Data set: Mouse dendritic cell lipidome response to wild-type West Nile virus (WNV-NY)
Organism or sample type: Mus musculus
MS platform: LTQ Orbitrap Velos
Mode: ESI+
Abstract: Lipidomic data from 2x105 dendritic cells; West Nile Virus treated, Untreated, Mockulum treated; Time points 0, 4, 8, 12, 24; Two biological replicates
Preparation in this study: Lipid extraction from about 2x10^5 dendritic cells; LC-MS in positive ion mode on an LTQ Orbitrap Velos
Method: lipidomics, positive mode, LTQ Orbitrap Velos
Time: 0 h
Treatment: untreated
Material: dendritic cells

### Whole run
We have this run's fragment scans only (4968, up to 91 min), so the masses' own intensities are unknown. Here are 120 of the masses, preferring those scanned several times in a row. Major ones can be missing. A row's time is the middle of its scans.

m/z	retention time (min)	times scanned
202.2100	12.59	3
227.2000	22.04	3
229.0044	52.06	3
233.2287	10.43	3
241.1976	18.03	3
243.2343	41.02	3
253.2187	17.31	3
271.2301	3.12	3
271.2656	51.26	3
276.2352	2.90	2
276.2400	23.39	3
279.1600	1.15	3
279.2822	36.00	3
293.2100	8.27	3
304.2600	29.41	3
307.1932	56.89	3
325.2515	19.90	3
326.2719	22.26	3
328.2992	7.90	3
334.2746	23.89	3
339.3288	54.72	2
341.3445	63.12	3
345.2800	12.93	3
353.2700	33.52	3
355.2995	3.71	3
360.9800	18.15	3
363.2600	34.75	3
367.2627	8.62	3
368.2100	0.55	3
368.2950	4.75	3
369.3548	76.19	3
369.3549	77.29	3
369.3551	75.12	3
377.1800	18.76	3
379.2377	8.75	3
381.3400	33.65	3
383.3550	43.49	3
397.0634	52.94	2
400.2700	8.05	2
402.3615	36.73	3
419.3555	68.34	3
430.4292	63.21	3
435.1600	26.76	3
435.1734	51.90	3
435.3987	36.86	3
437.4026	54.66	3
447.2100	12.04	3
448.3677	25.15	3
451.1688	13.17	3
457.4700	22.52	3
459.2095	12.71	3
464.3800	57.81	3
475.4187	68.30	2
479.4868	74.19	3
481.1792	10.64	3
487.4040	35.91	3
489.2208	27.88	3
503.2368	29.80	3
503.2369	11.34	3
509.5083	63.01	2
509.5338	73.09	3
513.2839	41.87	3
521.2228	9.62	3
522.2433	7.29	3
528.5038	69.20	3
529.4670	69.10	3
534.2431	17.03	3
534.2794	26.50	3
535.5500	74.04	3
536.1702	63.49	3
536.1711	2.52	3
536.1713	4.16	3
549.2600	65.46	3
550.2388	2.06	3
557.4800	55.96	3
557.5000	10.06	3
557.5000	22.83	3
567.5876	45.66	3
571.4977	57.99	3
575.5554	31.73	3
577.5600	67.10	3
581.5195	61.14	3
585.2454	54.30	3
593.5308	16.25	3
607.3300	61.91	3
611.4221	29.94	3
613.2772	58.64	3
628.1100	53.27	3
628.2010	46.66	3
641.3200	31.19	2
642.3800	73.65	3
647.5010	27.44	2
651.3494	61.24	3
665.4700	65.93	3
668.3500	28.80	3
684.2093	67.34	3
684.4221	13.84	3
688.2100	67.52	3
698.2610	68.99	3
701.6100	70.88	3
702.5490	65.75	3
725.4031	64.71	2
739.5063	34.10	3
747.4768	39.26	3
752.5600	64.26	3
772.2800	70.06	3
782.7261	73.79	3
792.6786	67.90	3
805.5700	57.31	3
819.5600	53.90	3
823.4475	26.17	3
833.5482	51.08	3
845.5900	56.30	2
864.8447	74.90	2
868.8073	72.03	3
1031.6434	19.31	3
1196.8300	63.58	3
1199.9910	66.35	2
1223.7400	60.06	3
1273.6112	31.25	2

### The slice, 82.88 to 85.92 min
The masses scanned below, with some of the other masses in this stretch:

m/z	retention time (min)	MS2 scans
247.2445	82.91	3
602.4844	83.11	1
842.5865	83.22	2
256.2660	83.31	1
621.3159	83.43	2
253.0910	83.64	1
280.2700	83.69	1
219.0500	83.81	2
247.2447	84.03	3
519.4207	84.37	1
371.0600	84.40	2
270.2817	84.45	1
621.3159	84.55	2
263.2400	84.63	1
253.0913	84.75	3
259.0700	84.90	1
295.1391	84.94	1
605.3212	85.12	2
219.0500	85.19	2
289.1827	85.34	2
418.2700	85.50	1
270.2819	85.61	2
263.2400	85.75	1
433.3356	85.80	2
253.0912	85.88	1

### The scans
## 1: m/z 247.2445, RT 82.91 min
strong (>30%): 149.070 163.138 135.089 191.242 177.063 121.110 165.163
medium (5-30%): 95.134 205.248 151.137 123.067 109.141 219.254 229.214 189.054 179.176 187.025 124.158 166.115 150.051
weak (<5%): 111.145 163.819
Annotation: Composition C18H31+; not identified further. This scan alone may not settle the call. Much of the strong signal is not assigned to this ion.

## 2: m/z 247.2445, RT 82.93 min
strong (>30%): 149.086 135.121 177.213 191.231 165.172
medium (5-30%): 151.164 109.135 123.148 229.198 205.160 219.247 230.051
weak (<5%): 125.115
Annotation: Composition C18H31+; not identified further. This scan alone may not settle the call. Much of the strong signal is not assigned to this ion.

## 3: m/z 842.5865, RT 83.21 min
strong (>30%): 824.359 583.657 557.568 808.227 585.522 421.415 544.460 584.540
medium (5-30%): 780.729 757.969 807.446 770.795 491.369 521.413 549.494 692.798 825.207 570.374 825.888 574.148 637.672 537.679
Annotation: Ion formula probably C50H76N5O6+. This ion alone may not settle the call.

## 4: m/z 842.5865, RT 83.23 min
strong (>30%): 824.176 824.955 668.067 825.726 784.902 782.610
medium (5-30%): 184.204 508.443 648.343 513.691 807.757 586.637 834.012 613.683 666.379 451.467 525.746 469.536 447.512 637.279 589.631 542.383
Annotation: Ion formula probably C50H76N5O6+. This ion alone may not settle the call. Much of the strong signal is not assigned to this ion.

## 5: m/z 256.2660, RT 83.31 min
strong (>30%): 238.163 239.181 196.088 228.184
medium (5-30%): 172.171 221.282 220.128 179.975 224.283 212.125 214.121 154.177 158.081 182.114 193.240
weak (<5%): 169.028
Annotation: Ion formula probably C16H34NO+. This scan alone may not settle the call. Much of the strong signal is not assigned to this ion.

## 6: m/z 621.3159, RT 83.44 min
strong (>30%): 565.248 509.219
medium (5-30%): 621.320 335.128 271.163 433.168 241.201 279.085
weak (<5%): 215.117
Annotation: Composition C33H51O7P2+; not identified further. This scan alone may not settle the call.

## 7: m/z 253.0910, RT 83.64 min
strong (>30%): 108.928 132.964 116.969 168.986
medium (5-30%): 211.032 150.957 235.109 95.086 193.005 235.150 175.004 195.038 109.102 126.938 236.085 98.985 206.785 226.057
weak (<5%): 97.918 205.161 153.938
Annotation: Low-mass fragments fit 109.102 C8H13+, 95.086 C7H11+. No confident formula. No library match.

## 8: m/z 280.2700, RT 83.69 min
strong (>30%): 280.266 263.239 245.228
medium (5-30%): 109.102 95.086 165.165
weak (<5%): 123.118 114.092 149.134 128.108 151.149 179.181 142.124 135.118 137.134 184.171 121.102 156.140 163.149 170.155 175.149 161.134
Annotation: No confident formula. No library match.

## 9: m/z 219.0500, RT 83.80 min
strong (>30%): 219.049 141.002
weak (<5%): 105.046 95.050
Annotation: [M+H]+ of C12H10O2S; probably Diphenylsulfone, O=S(=O)(c1ccccc1)c1ccccc1 or a near isomer. Confidence 0.87. Likely class: Benzene and substituted derivatives.
Peak assignments: 95.050 C6H7O+ (C6H4OS lost); 141.002 C6H5O2S+ (C6H6 lost); 219.049 C12H11O2S+ (precursor)
Structure candidates for C12H10O2S [M+H]+, most likely first: 46% Diphenylsulfone, O=S(=O)(c1ccccc1)c1ccccc1; 54% other

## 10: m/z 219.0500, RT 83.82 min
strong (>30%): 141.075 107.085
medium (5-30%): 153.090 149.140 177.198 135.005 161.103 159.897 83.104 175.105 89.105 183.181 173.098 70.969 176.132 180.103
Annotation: Ion formula probably C12H11O2S+. This scan alone may not settle the call. Much of the strong signal is not assigned to this ion.

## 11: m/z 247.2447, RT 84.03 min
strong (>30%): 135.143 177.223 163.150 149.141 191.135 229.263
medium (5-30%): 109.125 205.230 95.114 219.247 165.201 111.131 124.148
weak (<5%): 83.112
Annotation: Composition C18H31+; not identified further. This scan alone may not settle the call. Much of the strong signal is not assigned to this ion.

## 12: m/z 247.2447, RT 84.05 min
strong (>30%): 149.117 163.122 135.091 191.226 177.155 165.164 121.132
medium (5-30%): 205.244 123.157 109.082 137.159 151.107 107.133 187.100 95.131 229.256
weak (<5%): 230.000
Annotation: Composition C18H31+; not identified further. This scan alone may not settle the call. Much of the strong signal is not assigned to this ion.

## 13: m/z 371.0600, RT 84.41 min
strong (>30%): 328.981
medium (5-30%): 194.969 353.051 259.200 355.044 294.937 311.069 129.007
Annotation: Reads as inorganic or metal-containing ion. This scan alone may not settle the call. Confidence 0.74.

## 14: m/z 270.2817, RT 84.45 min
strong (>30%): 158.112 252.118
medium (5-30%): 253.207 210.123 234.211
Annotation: Ion formula probably C17H36NO+. Much of the strong signal is not assigned to this ion.

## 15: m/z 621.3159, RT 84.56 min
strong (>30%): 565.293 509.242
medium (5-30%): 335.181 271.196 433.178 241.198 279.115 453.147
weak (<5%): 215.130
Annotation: Composition C33H51O7P2+; not identified further. This scan alone may not settle the call. Much of the strong signal is not assigned to this ion.

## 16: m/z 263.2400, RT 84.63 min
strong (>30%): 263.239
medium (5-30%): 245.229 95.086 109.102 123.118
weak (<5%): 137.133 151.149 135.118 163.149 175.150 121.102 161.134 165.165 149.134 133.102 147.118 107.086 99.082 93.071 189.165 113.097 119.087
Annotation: Probably FA 18:2, C18H32O2, as [M+H-H2O]+. Confidence 0.71.
Peak assignments: 93.071 C7H9+ (C11H22O lost); 95.086 C7H11+ (C11H20O lost); 99.082 C6H11O+ (C12H20 lost); 107.086 C8H11+ (C10H20O lost); 109.102 C8H13+ (C10H18O lost); 113.097 C7H13O+ (C11H18 lost); 119.087 C9H11+ (C9H20O lost); 121.102 C9H13+ (C9H18O lost); 123.118 C9H15+ (C9H16O lost); 133.102 C10H13+ (C8H18O lost); 135.118 C10H15+ (C8H16O lost); 137.133 C10H17+ (C8H14O lost); 147.118 C11H15+ (C7H16O lost); 149.134 C11H17+ (C7H14O lost); 151.149 C11H19+ (C7H12O lost); 161.134 C12H17+ (C6H14O lost); 163.149 C12H19+ (C6H12O lost); 165.165 C12H21+ (C6H10O lost); 175.150 C13H19+ (C5H12O lost); 189.165 C14H21+ (C4H10O lost); 245.229 C18H29+ (H2O lost); 263.239 C18H31O+ (precursor)

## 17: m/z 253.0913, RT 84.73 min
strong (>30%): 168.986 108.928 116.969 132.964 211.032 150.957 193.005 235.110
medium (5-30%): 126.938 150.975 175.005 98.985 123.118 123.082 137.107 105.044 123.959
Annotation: Low-mass fragments fit 123.118 C9H15+, 123.082 C8H11O+. No confident formula. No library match.

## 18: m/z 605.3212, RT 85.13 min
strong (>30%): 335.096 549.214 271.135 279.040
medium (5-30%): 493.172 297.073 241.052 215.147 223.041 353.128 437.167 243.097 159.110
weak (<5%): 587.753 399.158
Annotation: Composition C33H51O6P2+; not identified further. This scan alone may not settle the call.

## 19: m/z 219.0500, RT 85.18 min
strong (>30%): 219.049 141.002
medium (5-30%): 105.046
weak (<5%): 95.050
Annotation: [M+H]+ of C12H10O2S; probably Diphenylsulfone, O=S(=O)(c1ccccc1)c1ccccc1 or a near isomer. Confidence 0.87. Likely class: Benzene and substituted derivatives.
Peak assignments: 95.050 C6H7O+ (C6H4OS lost); 141.002 C6H5O2S+ (C6H6 lost); 219.049 C12H11O2S+ (precursor)
Structure candidates for C12H10O2S [M+H]+, most likely first: 46% Diphenylsulfone, O=S(=O)(c1ccccc1)c1ccccc1; 54% other

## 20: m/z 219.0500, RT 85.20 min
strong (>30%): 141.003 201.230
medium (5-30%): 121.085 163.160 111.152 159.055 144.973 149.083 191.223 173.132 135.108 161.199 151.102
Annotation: Ion formula probably C12H11O2S+. This scan alone may not settle the call. Much of the strong signal is not assigned to this ion.

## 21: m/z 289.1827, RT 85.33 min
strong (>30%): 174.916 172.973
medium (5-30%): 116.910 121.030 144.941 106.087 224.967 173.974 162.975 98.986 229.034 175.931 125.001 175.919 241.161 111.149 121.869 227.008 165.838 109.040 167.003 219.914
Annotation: No confident formula. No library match.

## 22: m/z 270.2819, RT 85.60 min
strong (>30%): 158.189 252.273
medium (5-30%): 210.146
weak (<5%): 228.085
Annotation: Ion formula probably C17H36NO+.

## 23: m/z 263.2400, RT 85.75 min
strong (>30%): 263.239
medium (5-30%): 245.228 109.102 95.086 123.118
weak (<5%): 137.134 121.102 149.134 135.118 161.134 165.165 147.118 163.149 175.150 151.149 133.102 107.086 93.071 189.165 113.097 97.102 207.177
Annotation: Composition C18H31O+; not identified further. Confidence 1.00. Likely class: Fatty Acyls.
Peak assignments: 93.071 C7H9+ (C11H22O lost); 95.086 C7H11+ (C11H20O lost); 97.102 C7H13+ (C11H18O lost); 107.086 C8H11+ (C10H20O lost); 109.102 C8H13+ (C10H18O lost); 113.097 C7H13O+ (C11H18 lost); 121.102 C9H13+ (C9H18O lost); 123.118 C9H15+ (C9H16O lost); 133.102 C10H13+ (C8H18O lost); 135.118 C10H15+ (C8H16O lost); 137.134 C10H17+ (C8H14O lost); 147.118 C11H15+ (C7H16O lost); 149.134 C11H17+ (C7H14O lost); 151.149 C11H19+ (C7H12O lost); 161.134 C12H17+ (C6H14O lost); 163.149 C12H19+ (C6H12O lost); 165.165 C12H21+ (C6H10O lost); 175.150 C13H19+ (C5H12O lost); 189.165 C14H21+ (C4H10O lost); 207.177 C14H23O+ (C4H8 lost); 245.228 C18H29+ (H2O lost); 263.239 C18H31O+ (precursor)

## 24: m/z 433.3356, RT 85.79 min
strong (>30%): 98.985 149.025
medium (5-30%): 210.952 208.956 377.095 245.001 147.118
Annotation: Ion formula probably C27H45O4+. Much of the strong signal is not assigned to this ion.

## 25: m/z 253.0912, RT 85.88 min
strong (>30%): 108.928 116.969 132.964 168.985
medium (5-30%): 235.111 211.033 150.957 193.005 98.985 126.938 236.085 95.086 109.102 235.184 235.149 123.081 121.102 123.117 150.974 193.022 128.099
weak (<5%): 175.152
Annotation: Low-mass fragments fit 123.117 C9H15+, 121.102 C9H13+, 109.102 C8H13+, 95.086 C7H11+. No confident formula. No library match.

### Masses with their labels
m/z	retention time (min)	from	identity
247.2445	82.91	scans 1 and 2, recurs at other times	probably C18H31+ (the spectrum may be mixed) (perhaps background, or a peak's tail)
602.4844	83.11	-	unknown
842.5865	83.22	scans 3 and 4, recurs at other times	tentatively C50H76N5O6+ (perhaps background, or a peak's tail)
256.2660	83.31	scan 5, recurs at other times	tentatively C16H34NO+ (the spectrum may be mixed) (perhaps background, or a peak's tail)
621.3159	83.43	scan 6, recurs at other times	probably C33H51O7P2+ (perhaps background, or a peak's tail)
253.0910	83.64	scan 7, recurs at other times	unknown (perhaps background, or a peak's tail)
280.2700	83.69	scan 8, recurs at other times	unknown (perhaps background, or a peak's tail)
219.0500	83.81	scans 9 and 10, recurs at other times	likely Diphenylsulfone or an isomer, C12H10O2S [M+H]+, usually a lab contaminant (perhaps background, or a peak's tail)
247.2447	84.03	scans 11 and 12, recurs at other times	probably C18H31+ (the spectrum may be mixed) (perhaps background, or a peak's tail)
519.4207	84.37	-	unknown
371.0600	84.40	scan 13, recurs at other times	probably an inorganic or metal-containing ion (perhaps background, or a peak's tail)
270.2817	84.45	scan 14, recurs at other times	tentatively C17H36NO+ (the spectrum may be mixed) (perhaps background, or a peak's tail)
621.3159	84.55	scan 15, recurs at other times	probably C33H51O7P2+ (the spectrum may be mixed) (perhaps background, or a peak's tail)
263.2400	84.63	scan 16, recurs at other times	likely FA 18:2, C18H32O2 [M+H-H2O]+ (perhaps background, or a peak's tail)
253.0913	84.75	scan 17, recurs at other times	unknown (perhaps background, or a peak's tail)
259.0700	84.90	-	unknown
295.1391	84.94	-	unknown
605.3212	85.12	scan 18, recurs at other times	probably C33H51O6P2+ (perhaps background, or a peak's tail)
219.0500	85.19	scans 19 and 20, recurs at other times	likely Diphenylsulfone or an isomer, C12H10O2S [M+H]+, usually a lab contaminant (perhaps background, or a peak's tail)
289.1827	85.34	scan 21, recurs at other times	unknown (perhaps background, or a peak's tail)
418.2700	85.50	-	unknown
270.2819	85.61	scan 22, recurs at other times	tentatively C17H36NO+ (perhaps background, or a peak's tail)
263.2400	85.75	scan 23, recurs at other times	C18H31O+ (perhaps background, or a peak's tail)
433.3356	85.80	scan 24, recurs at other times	tentatively C27H45O4+ (the spectrum may be mixed) (perhaps background, or a peak's tail)
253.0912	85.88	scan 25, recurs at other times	unknown (perhaps background, or a peak's tail)